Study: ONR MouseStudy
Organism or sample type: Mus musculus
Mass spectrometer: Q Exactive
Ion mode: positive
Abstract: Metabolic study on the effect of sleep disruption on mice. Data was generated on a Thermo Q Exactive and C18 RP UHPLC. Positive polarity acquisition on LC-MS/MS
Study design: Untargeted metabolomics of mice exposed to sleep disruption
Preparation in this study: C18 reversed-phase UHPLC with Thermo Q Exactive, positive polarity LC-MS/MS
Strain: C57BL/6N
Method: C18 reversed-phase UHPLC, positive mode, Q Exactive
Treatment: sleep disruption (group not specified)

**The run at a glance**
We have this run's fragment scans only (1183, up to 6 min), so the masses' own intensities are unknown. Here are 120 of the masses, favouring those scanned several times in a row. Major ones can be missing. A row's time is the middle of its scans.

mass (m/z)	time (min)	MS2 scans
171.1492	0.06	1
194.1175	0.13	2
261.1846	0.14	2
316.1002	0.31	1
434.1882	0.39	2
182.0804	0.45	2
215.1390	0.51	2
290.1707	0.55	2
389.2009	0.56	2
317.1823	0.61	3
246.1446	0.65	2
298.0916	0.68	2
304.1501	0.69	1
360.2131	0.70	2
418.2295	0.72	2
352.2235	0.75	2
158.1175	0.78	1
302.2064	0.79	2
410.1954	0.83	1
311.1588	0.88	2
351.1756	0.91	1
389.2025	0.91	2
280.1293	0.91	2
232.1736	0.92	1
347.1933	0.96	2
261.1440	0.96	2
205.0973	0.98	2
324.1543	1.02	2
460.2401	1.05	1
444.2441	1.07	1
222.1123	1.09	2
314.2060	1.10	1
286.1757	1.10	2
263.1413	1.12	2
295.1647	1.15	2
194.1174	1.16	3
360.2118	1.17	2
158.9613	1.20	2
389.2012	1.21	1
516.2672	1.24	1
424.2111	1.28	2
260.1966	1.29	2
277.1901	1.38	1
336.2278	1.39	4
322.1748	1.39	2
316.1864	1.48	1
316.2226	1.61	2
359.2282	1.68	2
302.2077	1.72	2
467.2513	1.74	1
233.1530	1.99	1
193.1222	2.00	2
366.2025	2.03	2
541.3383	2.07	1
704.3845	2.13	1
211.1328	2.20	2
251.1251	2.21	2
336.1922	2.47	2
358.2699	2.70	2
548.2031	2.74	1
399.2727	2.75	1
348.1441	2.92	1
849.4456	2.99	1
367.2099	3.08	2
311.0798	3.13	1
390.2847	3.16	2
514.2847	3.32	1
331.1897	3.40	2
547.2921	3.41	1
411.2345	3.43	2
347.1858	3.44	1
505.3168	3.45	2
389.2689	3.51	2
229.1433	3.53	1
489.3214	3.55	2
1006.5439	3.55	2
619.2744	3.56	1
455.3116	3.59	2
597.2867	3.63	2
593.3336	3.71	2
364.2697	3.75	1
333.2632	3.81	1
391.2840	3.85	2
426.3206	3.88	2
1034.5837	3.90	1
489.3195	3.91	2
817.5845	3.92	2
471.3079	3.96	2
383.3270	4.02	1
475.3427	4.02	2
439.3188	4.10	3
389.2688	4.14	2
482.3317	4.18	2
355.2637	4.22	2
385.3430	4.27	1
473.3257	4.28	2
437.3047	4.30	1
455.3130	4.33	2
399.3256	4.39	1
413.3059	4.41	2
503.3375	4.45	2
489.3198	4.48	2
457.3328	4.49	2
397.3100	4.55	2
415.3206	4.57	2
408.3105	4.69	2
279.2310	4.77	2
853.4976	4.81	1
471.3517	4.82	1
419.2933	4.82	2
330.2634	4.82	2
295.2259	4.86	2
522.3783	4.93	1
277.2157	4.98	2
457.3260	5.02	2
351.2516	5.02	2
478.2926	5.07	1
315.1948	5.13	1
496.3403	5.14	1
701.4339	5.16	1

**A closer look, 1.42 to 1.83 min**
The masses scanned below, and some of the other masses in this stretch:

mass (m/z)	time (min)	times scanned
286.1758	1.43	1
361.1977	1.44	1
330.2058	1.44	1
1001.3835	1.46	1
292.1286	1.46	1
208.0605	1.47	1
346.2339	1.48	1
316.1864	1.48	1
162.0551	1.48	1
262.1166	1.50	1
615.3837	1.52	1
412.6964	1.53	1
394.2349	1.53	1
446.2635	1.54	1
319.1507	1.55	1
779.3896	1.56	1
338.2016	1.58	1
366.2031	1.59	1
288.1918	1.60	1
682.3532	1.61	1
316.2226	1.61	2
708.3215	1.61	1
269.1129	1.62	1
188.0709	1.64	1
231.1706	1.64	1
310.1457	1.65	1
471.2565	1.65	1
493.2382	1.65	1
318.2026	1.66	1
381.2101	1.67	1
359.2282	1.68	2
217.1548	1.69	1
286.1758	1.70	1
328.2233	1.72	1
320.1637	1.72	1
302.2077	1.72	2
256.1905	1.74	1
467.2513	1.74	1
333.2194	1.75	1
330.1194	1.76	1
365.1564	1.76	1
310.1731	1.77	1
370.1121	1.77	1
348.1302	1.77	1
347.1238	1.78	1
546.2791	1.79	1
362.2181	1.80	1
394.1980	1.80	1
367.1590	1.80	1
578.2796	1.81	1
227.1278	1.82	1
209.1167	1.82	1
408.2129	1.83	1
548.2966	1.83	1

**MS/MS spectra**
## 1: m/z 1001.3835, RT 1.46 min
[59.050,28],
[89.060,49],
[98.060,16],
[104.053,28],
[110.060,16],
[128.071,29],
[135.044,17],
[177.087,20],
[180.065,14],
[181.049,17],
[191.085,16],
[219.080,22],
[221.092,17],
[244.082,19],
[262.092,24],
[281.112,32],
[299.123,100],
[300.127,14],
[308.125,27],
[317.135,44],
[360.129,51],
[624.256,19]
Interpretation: Fragments with one fitting formula: 89.060 C4H9O2+, 59.050 C3H7O+. Commonly read as 89.060 (polyethylene glycol unit), though other structures fit. No formula scored well. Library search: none.

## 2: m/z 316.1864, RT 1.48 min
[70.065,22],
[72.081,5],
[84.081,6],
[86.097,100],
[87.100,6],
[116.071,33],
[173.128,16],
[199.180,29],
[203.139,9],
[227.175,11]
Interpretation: Likely formula C14H25N3O5 ([M+H]+, ion C14H26N3O5+). Confidence 0.99. Likely class: Carboxylic acids and derivatives.
Peak assignments: 227.175: C12H23N2O2+ loss of C2H3NO3 | 203.139: C9H19N2O3+ loss of C5H7NO2 | 199.180: C11H23N2O+ loss of C3H3NO4 | 173.128: C8H17N2O2+ loss of C6H9NO3 | 116.071: C5H10NO2+ | 86.097: C5H12N+ | 84.081: C5H10N+ | 72.081: C4H10N+ | 70.065: C4H8N+
Structure candidates for C14H25N3O5 [M+H]+, most likely first: 0.17 Ser-Ile-Pro, CCC(C)C(NC(=O)C(N)CO)C(=O)N1CCCC1C(=O)O | 0.05 Ser-Leu-Pro, CC(C)CC(NC(=O)C(N)CO)C(=O)N1CCCC1C(=O)O | 0.05 Ile-Ser-Pro, CCC(C)C(N)C(=O)NC(CO)C(=O)N1CCCC1C(=O)O | 0.73 not listed

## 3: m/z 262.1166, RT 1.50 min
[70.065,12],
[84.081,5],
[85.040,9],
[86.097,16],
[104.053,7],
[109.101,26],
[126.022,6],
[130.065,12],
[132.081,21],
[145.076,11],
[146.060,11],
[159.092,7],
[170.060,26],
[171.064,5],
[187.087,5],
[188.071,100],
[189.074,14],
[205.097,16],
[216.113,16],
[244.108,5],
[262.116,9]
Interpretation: [M+H]+ of C13H15N3O3; a weak lead is Glycyl-tryptophan, NCC(=O)NC(Cc1c[nH]c2ccccc12)C(=O)O or something close to it. Confidence 0.64.
Peak assignments: 262.116: C13H16N3O3+ (precursor) | 244.108: C13H14N3O2+ loss of H2O | 216.113: C12H14N3O+ loss of CH2O2 | 205.097: C11H13N2O2+ loss of C2H3NO | 188.071: C11H10NO2+ loss of C2H6N2O | 187.087: C11H11N2O+ loss of C2H5NO2 | 170.060: C11H8NO+ loss of C2H8N2O2 | 159.092: C10H11N2+ loss of C3H5NO3 | 146.060: C9H8NO+ loss of C4H8N2O2 | 145.076: C9H9N2+ loss of C4H7NO3 | 132.081: C9H10N+ loss of C4H6N2O3 | 130.065: C9H8N+ loss of C4H8N2O3 | 109.101: C8H13+ loss of C5H3N3O3 | 86.097: C5H12N+ loss of C8H4N2O3 | 85.040: C3H5N2O+ loss of C10H11NO2 | 84.081: C5H10N+ loss of C8H6N2O3 | 70.065: C4H8N+ loss of C9H8N2O3

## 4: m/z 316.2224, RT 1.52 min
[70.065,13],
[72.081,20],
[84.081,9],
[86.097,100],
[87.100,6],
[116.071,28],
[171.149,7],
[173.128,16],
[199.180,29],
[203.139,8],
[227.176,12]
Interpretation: Likely formula C15H29N3O4 ([M+H]+, ion C15H30N3O4+). Confidence 0.98.
Peak assignments: 227.176: C12H23N2O2+ loss of C3H7NO2 | 203.139: C9H19N2O3+ loss of C6H11NO | 199.180: C11H23N2O+ loss of C4H7NO3 | 173.128: C8H17N2O2+ loss of C7H13NO2 | 171.149: C9H19N2O+ loss of C6H11NO3 | 116.071: C5H10NO2+ | 86.097: C5H12N+ | 84.081: C5H10N+ | 72.081: C4H10N+ | 70.065: C4H8N+

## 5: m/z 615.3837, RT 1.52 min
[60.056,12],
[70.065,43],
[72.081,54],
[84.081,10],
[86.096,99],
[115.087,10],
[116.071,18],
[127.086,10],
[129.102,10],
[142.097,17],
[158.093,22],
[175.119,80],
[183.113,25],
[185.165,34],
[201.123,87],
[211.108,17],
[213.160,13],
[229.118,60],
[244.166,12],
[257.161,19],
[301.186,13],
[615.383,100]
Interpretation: Likely formula C27H50N8O8 ([M+H]+, ion C27H51N8O8+). Confidence 0.99. Likely class: Polypeptides.
Peak assignments: 615.383: C27H51N8O8+ (precursor) | 257.161: C11H21N4O3+ | 244.166: C11H22N3O3+ | 213.160: C11H21N2O2+ | 211.108: C10H15N2O3+ | 201.123: C9H17N2O3+ | 185.165: C10H21N2O+ | 183.113: C9H15N2O2+ | 175.119: C6H15N4O2+ | 158.093: C6H12N3O2+ | 142.097: C6H12N3O+ | 129.102: C6H13N2O+ | 127.086: C6H11N2O+ | 116.071: C5H10NO2+ | 115.087: C5H11N2O+ | 86.096: C5H12N+ | 84.081: C5H10N+ | 72.081: C4H10N+ | 70.065: C4H8N+
Structure candidates for C27H50N8O8 [M+H]+, most likely first: 0.11 CC(C)CC(NC(=O)C(NC(=O)C(N)CCC(=O)O)C(C)C)C(=O)NC(C(=O)NC(CCCNC(=N)N)C(=O)O)C(C)C (in silico) | 0.89 not listed

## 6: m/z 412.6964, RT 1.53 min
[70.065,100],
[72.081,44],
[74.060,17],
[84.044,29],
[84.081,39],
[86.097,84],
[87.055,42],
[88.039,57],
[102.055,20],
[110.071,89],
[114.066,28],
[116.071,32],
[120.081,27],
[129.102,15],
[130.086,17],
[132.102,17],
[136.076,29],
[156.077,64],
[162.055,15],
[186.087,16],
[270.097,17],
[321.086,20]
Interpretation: Fragments with one fitting formula: 120.081 C8H10N+, 116.071 C5H10NO2+, 102.055 C4H8NO2+, 88.039 C3H6NO2+, 87.055 C3H7N2O+, 86.097 C5H12N+, 84.081 C5H10N+, 84.044 C4H6NO+, 74.060 C3H8NO+, 72.081 C4H10N+, 70.065 C4H8N+. Commonly read as 120.081 (phenylalanine immonium), 86.097 (leucine or isoleucine immonium), 84.081 (lysine or pipecolate immonium), though other structures fit. No formula scored well. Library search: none.

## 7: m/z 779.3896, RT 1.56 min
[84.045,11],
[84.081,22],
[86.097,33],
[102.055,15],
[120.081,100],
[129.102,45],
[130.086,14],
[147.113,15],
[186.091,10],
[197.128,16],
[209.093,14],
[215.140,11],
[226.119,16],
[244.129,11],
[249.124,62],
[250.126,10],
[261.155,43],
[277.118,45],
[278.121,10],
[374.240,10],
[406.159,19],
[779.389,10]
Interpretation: Ion formula C35H55N8O12+; adduct and structure open. Confidence 0.97.
Peak assignments: 779.389: C35H55N8O12+ (precursor) | 374.240: C16H32N5O5+ | 249.124: C13H17N2O3+ | 226.119: C10H16N3O3+ | 215.140: C10H19N2O3+ | 209.093: C10H13N2O3+ | 197.128: C10H17N2O2+ | 186.091: C12H12NO+ | 147.113: C6H15N2O2+ | 130.086: C6H12NO2+ | 129.102: C6H13N2O+ | 120.081: C8H10N+ | 102.055: C4H8NO2+ | 86.097: C5H12N+ | 84.081: C5H10N+ | 84.045: C4H6NO+

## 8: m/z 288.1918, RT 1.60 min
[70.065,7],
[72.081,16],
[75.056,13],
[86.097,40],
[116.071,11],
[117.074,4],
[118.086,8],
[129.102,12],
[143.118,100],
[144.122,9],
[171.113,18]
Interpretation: Likely formula C13H25N3O4 ([M+H]+, ion C13H26N3O4+). Confidence 0.98.
Peak assignments: 171.113: C8H15N2O2+ loss of C5H11NO2 | 143.118: C7H15N2O+ loss of C6H11NO3 | 129.102: C6H13N2O+ loss of C7H13NO3 | 118.086: C5H12NO2+ loss of C8H14N2O2 | 116.071: C5H10NO2+ loss of C8H16N2O2 | 86.097: C5H12N+ | 75.056: C2H7N2O+ | 72.081: C4H10N+ | 70.065: C4H8N+
Structure candidates for C13H25N3O4 [M+H]+, most likely first: 0.23 Gly-Ile-Val, CCC(C)C(NC(=O)CN)C(=O)NC(C(=O)O)C(C)C | 0.07 Gly-Leu-Val, CC(C)CC(NC(=O)CN)C(=O)NC(C(=O)O)C(C)C | 0.70 not listed

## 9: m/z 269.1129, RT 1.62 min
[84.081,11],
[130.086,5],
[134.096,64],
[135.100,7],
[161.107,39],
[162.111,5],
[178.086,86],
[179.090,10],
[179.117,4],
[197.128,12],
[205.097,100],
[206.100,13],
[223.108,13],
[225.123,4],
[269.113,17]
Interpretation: Likely formula C12H16N2O5 ([M+H]+, ion C12H17N2O5+). Confidence 0.99. Likely class: Carboxylic acids and derivatives.
Peak assignments: 269.113: C12H17N2O5+ (precursor) | 225.123: C11H17N2O3+ loss of CO2 | 223.108: C11H15N2O3+ loss of CH2O2 | 205.097: C11H13N2O2+ loss of CH2O2 + H2O | 197.128: C10H17N2O2+ loss of C2O3 | 179.117: C10H15N2O+ loss of C2H2O4 | 178.086: C10H12NO2+ loss of C2H5NO3 | 161.107: C10H13N2+ loss of C2H4O5 | 134.096: C9H12N+ loss of C3H5NO5 | 130.086: C6H12NO2+ loss of C6H5NO3 | 84.081: C5H10N+ loss of C7H7NO5
Structure candidates for C12H16N2O5 [M+H]+, most likely first: 0.18 NC(CCCCn1c(C=O)ccc1C(=O)O)C(=O)O (in silico) | 0.82 not listed

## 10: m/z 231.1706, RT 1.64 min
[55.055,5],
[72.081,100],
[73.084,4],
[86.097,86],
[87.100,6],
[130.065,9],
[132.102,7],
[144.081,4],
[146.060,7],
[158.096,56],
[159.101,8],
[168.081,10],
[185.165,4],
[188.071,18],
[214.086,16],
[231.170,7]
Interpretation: Likely formula C11H22N2O3 ([M+H]+, ion C11H23N2O3+). Confidence 0.97.
Peak assignments: 231.170: C11H23N2O3+ (precursor) | 185.165: C10H21N2O+ loss of CH2O2 | 132.102: C6H14NO2+ loss of C5H9NO | 86.097: C5H12N+ loss of C6H11NO3 | 72.081: C4H10N+ loss of C7H13NO3 | 55.055: C4H7+ loss of C7H16N2O3
Structure candidates for C11H22N2O3 [M+H]+, most likely first: 0.20 Valylleucine, CC(C)CC(NC(=O)C(N)C(C)C)C(=O)O | 0.08 ValylIsoleucine, CCC(C)C(NC(=O)C(N)C(C)C)C(=O)O | 0.05 2-(5-aminopentanoylamino)-4-methylpentanoic acid, CC(C)CC(NC(=O)CCCCN)C(=O)O | 0.67 not listed

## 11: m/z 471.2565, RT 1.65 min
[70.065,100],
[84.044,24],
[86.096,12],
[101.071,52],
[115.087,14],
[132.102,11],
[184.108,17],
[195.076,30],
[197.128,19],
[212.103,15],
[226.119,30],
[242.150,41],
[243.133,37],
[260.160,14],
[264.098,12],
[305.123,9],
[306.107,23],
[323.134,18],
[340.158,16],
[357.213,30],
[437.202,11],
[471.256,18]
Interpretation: Likely formula C20H34N6O7 ([M+H]+, ion C20H35N6O7+). Confidence 1.00.
Peak assignments: 471.256: C20H35N6O7+ (precursor) | 357.213: C16H29N4O5+ loss of C4H6N2O2 | 323.134: C14H19N4O5+ loss of C6H16N2O2 | 264.098: C12H14N3O4+ | 260.160: C11H22N3O4+ | 243.133: C11H19N2O4+ | 242.150: C11H20N3O3+ | 226.119: C10H16N3O3+ | 212.103: C9H14N3O3+ | 197.128: C10H17N2O2+ | 195.076: C9H11N2O3+ | 184.108: C8H14N3O2+ | 132.102: C6H14NO2+ | 115.087: C5H11N2O+ | 101.071: C4H9N2O+ | 86.096: C5H12N+ | 84.044: C4H6NO+ | 70.065: C4H8N+
Structure candidates for C20H34N6O7 [M+H]+, most likely first: 0.09 CC(C)CC(NC(=O)C(CCC(N)=O)NC(=O)C1CCCN1C(=O)C(N)CC(N)=O)C(=O)O (in silico) | 0.04 CCC(C)C(NC(=O)C(CCC(N)=O)NC(=O)C1CCCN1C(=O)C(N)CC(N)=O)C(=O)O (in silico) | 0.87 not listed

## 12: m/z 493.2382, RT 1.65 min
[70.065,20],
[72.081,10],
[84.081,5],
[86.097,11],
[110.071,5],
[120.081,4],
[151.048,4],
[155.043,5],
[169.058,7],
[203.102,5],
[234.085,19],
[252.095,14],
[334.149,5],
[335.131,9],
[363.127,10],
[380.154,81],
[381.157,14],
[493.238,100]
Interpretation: Appears at about the same time as scan 11, and the two masses fit one molecule, C20H34N6O7, as [M+H]+ there and [M+Na]+ here. That would make the ion C20H34N6NaO7+.
Peak assignments: 493.238: C20H34N6NaO7+ (precursor) | 363.127: C14H20N4NaO6+ loss of C6H14N2O | 234.085: C9H13N3NaO3+ | 169.058: C5H10N2NaO3+ | 155.043: C4H8N2NaO3+ | 151.048: C5H8N2NaO2+ | 120.081: C8H10N+ | 110.071: C5H8N3+ | 86.097: C5H12N+ | 84.081: C5H10N+ | 72.081: C4H10N+ | 70.065: C4H8N+
Structure candidates for C20H34N6O7 [M+Na]+, most likely first: 0.10 CCC(C)C(NC(=O)C(CCC(N)=O)NC(=O)C1CCCN1C(=O)C(N)CC(N)=O)C(=O)O (in silico) | 0.90 not listed

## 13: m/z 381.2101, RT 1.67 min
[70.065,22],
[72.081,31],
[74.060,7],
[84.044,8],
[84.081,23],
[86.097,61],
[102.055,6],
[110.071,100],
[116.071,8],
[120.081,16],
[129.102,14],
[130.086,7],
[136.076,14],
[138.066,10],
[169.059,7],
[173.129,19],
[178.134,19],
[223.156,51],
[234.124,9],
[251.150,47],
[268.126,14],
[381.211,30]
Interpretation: Likely formula C16H30N4O5 ([M+Na]+, ion C16H30N4NaO5+). This ion alone may not settle the call. Confidence 0.86.
Peak assignments: 381.211: C16H30N4NaO5+ (precursor) | 268.126: C10H19N3NaO4+ loss of C6H11NO | 251.150: C12H19N4O2+ | 223.156: C11H19N4O+ loss of C5H11NaO4 | 178.134: C10H16N3+ | 173.129: C8H17N2O2+ | 169.059: C5H10N2NaO3+ | 138.066: C6H8N3O+ | 136.076: C8H10NO+ | 130.086: C6H12NO2+ | 129.102: C6H13N2O+ | 120.081: C8H10N+ | 116.071: C5H10NO2+ | 110.071: C5H8N3+ | 102.055: C4H8NO2+ | 86.097: C5H12N+ | 84.081: C5H10N+ | 84.044: C4H6NO+ | 74.060: C3H8NO+ | 72.081: C4H10N+ | 70.065: C4H8N+

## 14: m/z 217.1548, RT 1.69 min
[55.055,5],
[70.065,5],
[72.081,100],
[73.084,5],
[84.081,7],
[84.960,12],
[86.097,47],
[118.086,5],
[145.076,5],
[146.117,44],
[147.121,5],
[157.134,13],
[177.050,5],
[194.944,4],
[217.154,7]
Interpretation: Likely formula C10H20N2O3 ([M+H]+, ion C10H21N2O3+). Confidence 0.97.
Peak assignments: 217.154: C10H21N2O3+ (precursor) | 157.134: C8H17N2O+ loss of C2H4O2 | 146.117: C7H16NO2+ loss of C3H5NO | 118.086: C5H12NO2+ loss of C5H9NO | 86.097: C5H12N+ loss of C5H9NO3 | 84.081: C5H10N+ loss of C5H11NO3 | 72.081: C4H10N+ loss of C6H11NO3 | 70.065: C4H8N+ loss of C6H13NO3 | 55.055: C4H7+ loss of C6H14N2O3
Structure candidates for C10H20N2O3 [M+H]+, most likely first: 0.17 Valylvaline, CC(C)C(N)C(=O)NC(C(=O)O)C(C)C | 0.83 not listed

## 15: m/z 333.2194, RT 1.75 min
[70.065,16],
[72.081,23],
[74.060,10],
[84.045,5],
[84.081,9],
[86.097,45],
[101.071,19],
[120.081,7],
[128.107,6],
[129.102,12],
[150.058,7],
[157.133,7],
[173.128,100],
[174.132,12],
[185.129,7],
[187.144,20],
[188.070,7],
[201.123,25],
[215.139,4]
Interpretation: Tentative composition C15H30N3O5+. The selected precursor is its M+1 isotope peak. Confidence 0.64.

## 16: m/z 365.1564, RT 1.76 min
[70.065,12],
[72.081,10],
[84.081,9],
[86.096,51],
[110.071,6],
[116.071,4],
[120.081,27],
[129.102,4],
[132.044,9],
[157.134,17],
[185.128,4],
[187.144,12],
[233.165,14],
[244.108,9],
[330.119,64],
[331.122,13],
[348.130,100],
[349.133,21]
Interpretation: Tentative composition C15H21N6O5+. A better scan would help confirm this. Confidence 0.89.
Peak assignments: 348.130: C15H18N5O5+ loss of NH3 | 330.119: C15H16N5O4+ loss of H2O + NH3 | 244.108: C13H14N3O2+ loss of C2H7N3O3 | 185.128: C9H17N2O2+ loss of C6H4N4O3 | 157.134: C8H17N2O+ | 132.044: C8H6NO+ | 129.102: C6H13N2O+ | 120.081: C8H10N+ | 116.071: C5H10NO2+ | 110.071: C5H8N3+ | 86.096: C5H12N+ | 84.081: C5H10N+ | 72.081: C4H10N+ | 70.065: C4H8N+

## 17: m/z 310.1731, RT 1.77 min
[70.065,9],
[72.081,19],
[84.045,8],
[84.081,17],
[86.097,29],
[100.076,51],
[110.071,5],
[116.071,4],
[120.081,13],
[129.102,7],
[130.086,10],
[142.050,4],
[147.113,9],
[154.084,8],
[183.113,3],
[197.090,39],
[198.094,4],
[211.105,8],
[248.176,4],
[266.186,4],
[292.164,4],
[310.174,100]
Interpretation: Likely formula C13H25N3O4 ([M+Na]+, ion C13H25N3NaO4+). Confidence 0.88.
Peak assignments: 310.174: C13H25N3NaO4+ (precursor) | 292.164: C13H23N3NaO3+ loss of H2O | 211.105: C8H16N2NaO3+ loss of C5H9NO | 197.090: C7H14N2NaO3+ loss of C6H11NO | 183.113: C9H15N2O2+ loss of C4H10NNaO2 | 154.084: C6H13NNaO2+ loss of C7H12N2O2 | 147.113: C6H15N2O2+ loss of C7H10NNaO2 | 142.050: C6H8NO3+ loss of C7H17N2NaO | 130.086: C6H12NO2+ loss of C7H13N2NaO2 | 129.102: C6H13N2O+ loss of C7H12NNaO3 | 120.081: C8H10N+ | 116.071: C5H10NO2+ loss of C8H15N2NaO2 | 110.071: C5H8N3+ | 100.076: C5H10NO+ | 86.097: C5H12N+ | 84.081: C5H10N+ | 84.045: C4H6NO+ | 72.081: C4H10N+ | 70.065: C4H8N+

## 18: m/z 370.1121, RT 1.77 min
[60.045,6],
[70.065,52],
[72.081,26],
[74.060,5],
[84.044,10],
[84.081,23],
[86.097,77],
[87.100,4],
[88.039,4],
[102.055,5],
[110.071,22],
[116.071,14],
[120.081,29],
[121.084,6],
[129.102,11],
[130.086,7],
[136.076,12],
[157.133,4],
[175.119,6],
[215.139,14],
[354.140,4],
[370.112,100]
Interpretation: Tentative composition C15H17N5NaO5+. This ion alone may not settle the call. Confidence 0.71.
Peak assignments: 370.112: C15H17N5NaO5+ (precursor) | 136.076: C8H10NO+ | 130.086: C6H12NO2+ | 129.102: C6H13N2O+ | 120.081: C8H10N+ | 116.071: C5H10NO2+ | 110.071: C5H8N3+ | 102.055: C4H8NO2+ | 88.039: C3H6NO2+ | 86.097: C5H12N+ | 84.081: C5H10N+ | 84.044: C4H6NO+ | 74.060: C3H8NO+ | 72.081: C4H10N+ | 70.065: C4H8N+ | 60.045: C2H6NO+

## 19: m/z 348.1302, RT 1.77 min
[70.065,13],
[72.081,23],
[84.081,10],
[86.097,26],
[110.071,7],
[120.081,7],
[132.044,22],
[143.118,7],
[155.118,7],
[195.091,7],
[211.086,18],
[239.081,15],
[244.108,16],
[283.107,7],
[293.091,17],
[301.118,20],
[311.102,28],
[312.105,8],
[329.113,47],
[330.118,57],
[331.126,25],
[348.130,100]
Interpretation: Tentative composition C13H24KN3NaO4+. This ion alone may not settle the call. Confidence 0.76.
Peak assignments: 348.130: C13H24KN3NaO4+ (precursor) | 330.118: C13H22KN3NaO3+ loss of H2O | 293.091: C12H18KN2O4+ | 283.107: C11H20KN2O4+ loss of C2H4NNa | 244.108: C11H20KNNaO+ loss of C2H4N2O3 | 239.081: C12H17KNaO+ loss of CH7N3O3 | 155.118: C8H15N2O+ loss of C5H9KNNaO3 | 143.118: C7H15N2O+ | 132.044: C8H6NO+ | 120.081: C8H10N+ | 110.071: C5H8N3+ | 86.097: C5H12N+ | 84.081: C5H10N+ | 72.081: C4H10N+ | 70.065: C4H8N+

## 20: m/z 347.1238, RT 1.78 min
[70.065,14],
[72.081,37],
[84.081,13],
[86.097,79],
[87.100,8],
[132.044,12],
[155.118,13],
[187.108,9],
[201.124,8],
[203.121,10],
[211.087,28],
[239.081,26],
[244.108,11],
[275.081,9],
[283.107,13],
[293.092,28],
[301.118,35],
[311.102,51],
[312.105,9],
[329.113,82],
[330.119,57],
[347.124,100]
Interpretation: Tentative composition C17H19N2O6+. Confidence 0.69.
Peak assignments: 347.124: C17H19N2O6+ (precursor) | 329.113: C17H17N2O5+ loss of H2O | 311.102: C17H15N2O4+ loss of 2 H2O | 301.118: C16H17N2O4+ loss of CH2O2 | 293.092: C17H13N2O3+ loss of 3 H2O | 283.107: C16H15N2O3+ loss of CH2O2 + H2O | 275.081: C17H11N2O2+ | 244.108: C15H16O3+• | 239.081: C14H11N2O2+ loss of C3H8O4 | 211.087: C13H11N2O+ loss of C4H8O5 | 132.044: C8H6NO+ | 86.097: C5H12N+ | 84.081: C5H10N+ | 72.081: C4H10N+ | 70.065: C4H8N+
Structure candidates for C17H18N2O6 [M+H]+, most likely first: 0.11 O=C(O)c1cc2c([nH]c3ccccc32)c(C(O)CC(O)C(O)CO)n1 (in silico) | 0.89 not listed

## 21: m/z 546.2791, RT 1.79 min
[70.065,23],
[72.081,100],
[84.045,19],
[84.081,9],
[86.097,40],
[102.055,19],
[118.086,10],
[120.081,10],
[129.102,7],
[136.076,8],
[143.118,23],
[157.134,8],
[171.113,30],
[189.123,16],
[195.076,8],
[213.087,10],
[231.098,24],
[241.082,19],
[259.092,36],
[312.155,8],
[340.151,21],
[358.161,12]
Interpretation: Tentative composition C23H40N5O10+. The call may need more than this one scan. Confidence 0.68.
Peak assignments: 358.161: C15H24N3O7+ loss of C8H16N2O3 | 340.151: C15H22N3O6+ | 312.155: C14H22N3O5+ | 259.092: C10H15N2O6+ | 241.082: C10H13N2O5+ | 231.098: C9H15N2O5+ | 213.087: C9H13N2O4+ | 195.076: C9H11N2O3+ | 189.123: C8H17N2O3+ | 171.113: C8H15N2O2+ | 157.134: C8H17N2O+ | 143.118: C7H15N2O+ | 136.076: C8H10NO+ | 129.102: C6H13N2O+ | 120.081: C8H10N+ | 118.086: C5H12NO2+ | 102.055: C4H8NO2+ | 86.097: C5H12N+ | 84.081: C5H10N+ | 84.045: C4H6NO+ | 72.081: C4H10N+ | 70.065: C4H8N+

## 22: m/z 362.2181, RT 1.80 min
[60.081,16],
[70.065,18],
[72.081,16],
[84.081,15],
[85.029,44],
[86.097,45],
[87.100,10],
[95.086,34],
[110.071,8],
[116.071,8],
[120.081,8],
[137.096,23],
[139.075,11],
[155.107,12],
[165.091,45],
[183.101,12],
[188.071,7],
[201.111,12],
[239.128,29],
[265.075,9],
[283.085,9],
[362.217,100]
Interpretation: Probably CAR 10:1;O3, C17H31NO7, as [M+H]+. Confidence 0.88.
Peak assignments: 362.217: C17H32NO7+ (precursor) | 201.111: C10H17O4+ loss of C7H15NO3 | 188.071: C11H10NO2+ | 183.101: C10H15O3+ loss of C7H17NO4 | 165.091: C10H13O2+ | 155.107: C9H15O2+ | 139.075: C8H11O2+ | 137.096: C9H13O+ | 120.081: C8H10N+ | 116.071: C5H10NO2+ | 95.086: C7H11+ | 86.097: C5H12N+ | 85.029: C4H5O2+ | 84.081: C5H10N+ | 72.081: C4H10N+ | 70.065: C4H8N+ | 60.081: C3H10N+

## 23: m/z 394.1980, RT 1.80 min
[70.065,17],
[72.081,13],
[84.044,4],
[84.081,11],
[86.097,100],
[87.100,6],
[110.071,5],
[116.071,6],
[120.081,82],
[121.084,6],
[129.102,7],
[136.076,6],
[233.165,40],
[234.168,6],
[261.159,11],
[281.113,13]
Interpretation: [M+H]+ of C19H27N3O6; a weak lead is Ile-Phe-Asp, CCC(C)C(N)C(=O)NC(Cc1ccccc1)C(=O)NC(CC(=O)O)C(=O)O or something close to it. Confidence 0.50.
Peak assignments: 281.113: C13H17N2O5+ loss of C6H11NO | 261.159: C15H21N2O2+ loss of C4H7NO4 | 233.165: C14H21N2O+ loss of C5H7NO5 | 136.076: C8H10NO+ | 129.102: C6H13N2O+ | 120.081: C8H10N+ | 116.071: C5H10NO2+ | 110.071: C5H8N3+ | 86.097: C5H12N+ | 84.081: C5H10N+ | 84.044: C4H6NO+ | 72.081: C4H10N+ | 70.065: C4H8N+

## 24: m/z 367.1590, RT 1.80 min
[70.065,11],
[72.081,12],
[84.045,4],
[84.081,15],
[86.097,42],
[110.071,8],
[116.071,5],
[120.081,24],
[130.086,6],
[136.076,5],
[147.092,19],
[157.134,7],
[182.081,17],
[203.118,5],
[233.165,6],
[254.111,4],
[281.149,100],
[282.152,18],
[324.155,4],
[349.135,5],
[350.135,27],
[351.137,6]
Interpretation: Tentative composition C16H23N4O6+. Confidence 0.81.
Peak assignments: 350.135: C16H20N3O6+ loss of NH3 | 324.155: C15H22N3O5+ loss of HNCO | 281.149: C14H21N2O4+ loss of C2H2N2O2 | 233.165: C14H21N2O+ loss of C2H2N2O5 | 203.118: C12H15N2O+ loss of C4H8N2O5 | 182.081: C9H12NO3+ loss of C7H11N3O3 | 157.134: C8H17N2O+ | 147.092: C9H11N2+ | 136.076: C8H10NO+ | 130.086: C6H12NO2+ | 120.081: C8H10N+ | 116.071: C5H10NO2+ | 110.071: C5H8N3+ | 86.097: C5H12N+ | 84.081: C5H10N+ | 84.045: C4H6NO+ | 72.081: C4H10N+ | 70.065: C4H8N+

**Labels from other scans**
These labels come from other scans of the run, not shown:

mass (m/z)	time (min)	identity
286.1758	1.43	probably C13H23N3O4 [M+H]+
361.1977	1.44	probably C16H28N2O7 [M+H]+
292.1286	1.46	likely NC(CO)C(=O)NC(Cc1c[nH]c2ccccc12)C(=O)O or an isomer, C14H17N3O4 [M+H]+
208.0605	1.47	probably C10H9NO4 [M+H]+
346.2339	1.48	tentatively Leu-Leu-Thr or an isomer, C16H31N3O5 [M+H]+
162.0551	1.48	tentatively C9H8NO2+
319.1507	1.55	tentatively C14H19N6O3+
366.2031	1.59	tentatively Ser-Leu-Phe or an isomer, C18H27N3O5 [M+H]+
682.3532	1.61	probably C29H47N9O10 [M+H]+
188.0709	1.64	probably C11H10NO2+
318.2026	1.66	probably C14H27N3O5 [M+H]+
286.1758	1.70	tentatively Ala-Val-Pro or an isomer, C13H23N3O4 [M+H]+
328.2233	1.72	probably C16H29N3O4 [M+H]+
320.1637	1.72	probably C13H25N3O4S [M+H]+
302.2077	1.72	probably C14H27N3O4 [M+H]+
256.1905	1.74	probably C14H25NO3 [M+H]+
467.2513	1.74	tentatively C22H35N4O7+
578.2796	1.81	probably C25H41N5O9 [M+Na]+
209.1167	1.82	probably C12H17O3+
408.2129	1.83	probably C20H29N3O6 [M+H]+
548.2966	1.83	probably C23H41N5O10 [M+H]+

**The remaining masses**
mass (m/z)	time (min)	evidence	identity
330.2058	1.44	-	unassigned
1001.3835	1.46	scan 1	unassigned
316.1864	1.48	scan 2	probably C14H25N3O5 [M+H]+
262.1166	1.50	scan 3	tentatively Glycyl-tryptophan or an isomer, C13H15N3O3 [M+H]+
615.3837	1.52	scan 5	probably C27H50N8O8 [M+H]+
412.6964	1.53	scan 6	unassigned
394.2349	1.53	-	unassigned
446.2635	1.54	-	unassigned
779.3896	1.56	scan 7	C35H55N8O12+
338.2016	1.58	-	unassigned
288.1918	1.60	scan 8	probably C13H25N3O4 [M+H]+
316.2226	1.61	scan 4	probably C15H29N3O4 [M+H]+
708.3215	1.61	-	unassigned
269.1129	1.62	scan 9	probably C12H16N2O5 [M+H]+
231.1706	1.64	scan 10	probably C11H22N2O3 [M+H]+
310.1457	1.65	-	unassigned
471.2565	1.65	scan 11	probably C20H34N6O7 [M+H]+
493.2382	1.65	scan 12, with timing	probably [M+Na]+ of the molecule that gives 471.2565 (C20H34N6O7)
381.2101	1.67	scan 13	probably C16H30N4O5 [M+Na]+
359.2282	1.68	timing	probably [M+H]+ of the molecule that gives 381.2101 (C16H30N4O5)
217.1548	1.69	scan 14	probably C10H20N2O3 [M+H]+
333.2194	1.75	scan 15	perhaps an isotope peak of C15H30N3O5+
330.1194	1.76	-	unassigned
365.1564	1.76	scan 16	tentatively C15H21N6O5+
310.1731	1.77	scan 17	probably C13H25N3O4 [M+Na]+
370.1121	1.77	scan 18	tentatively C15H17N5NaO5+
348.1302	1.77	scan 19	tentatively C13H24KN3NaO4+
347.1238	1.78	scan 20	tentatively C17H19N2O6+
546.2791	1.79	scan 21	tentatively C23H40N5O10+
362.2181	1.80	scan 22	likely CAR 10:1;O3, C17H31NO7 [M+H]+
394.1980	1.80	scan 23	tentatively Ile-Phe-Asp or an isomer, C19H27N3O6 [M+H]+
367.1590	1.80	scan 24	tentatively C16H23N4O6+
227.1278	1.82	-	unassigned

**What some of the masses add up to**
- At 1.65 min, 2 masses probably come from one molecule, C20H34N6O7: 471.2565 [M+H]+ and 493.2382 [M+Na]+.
- At 1.67 min, 2 masses probably come from one molecule, C16H30N4O5: 381.2101 [M+Na]+ and 359.2282 [M+H]+.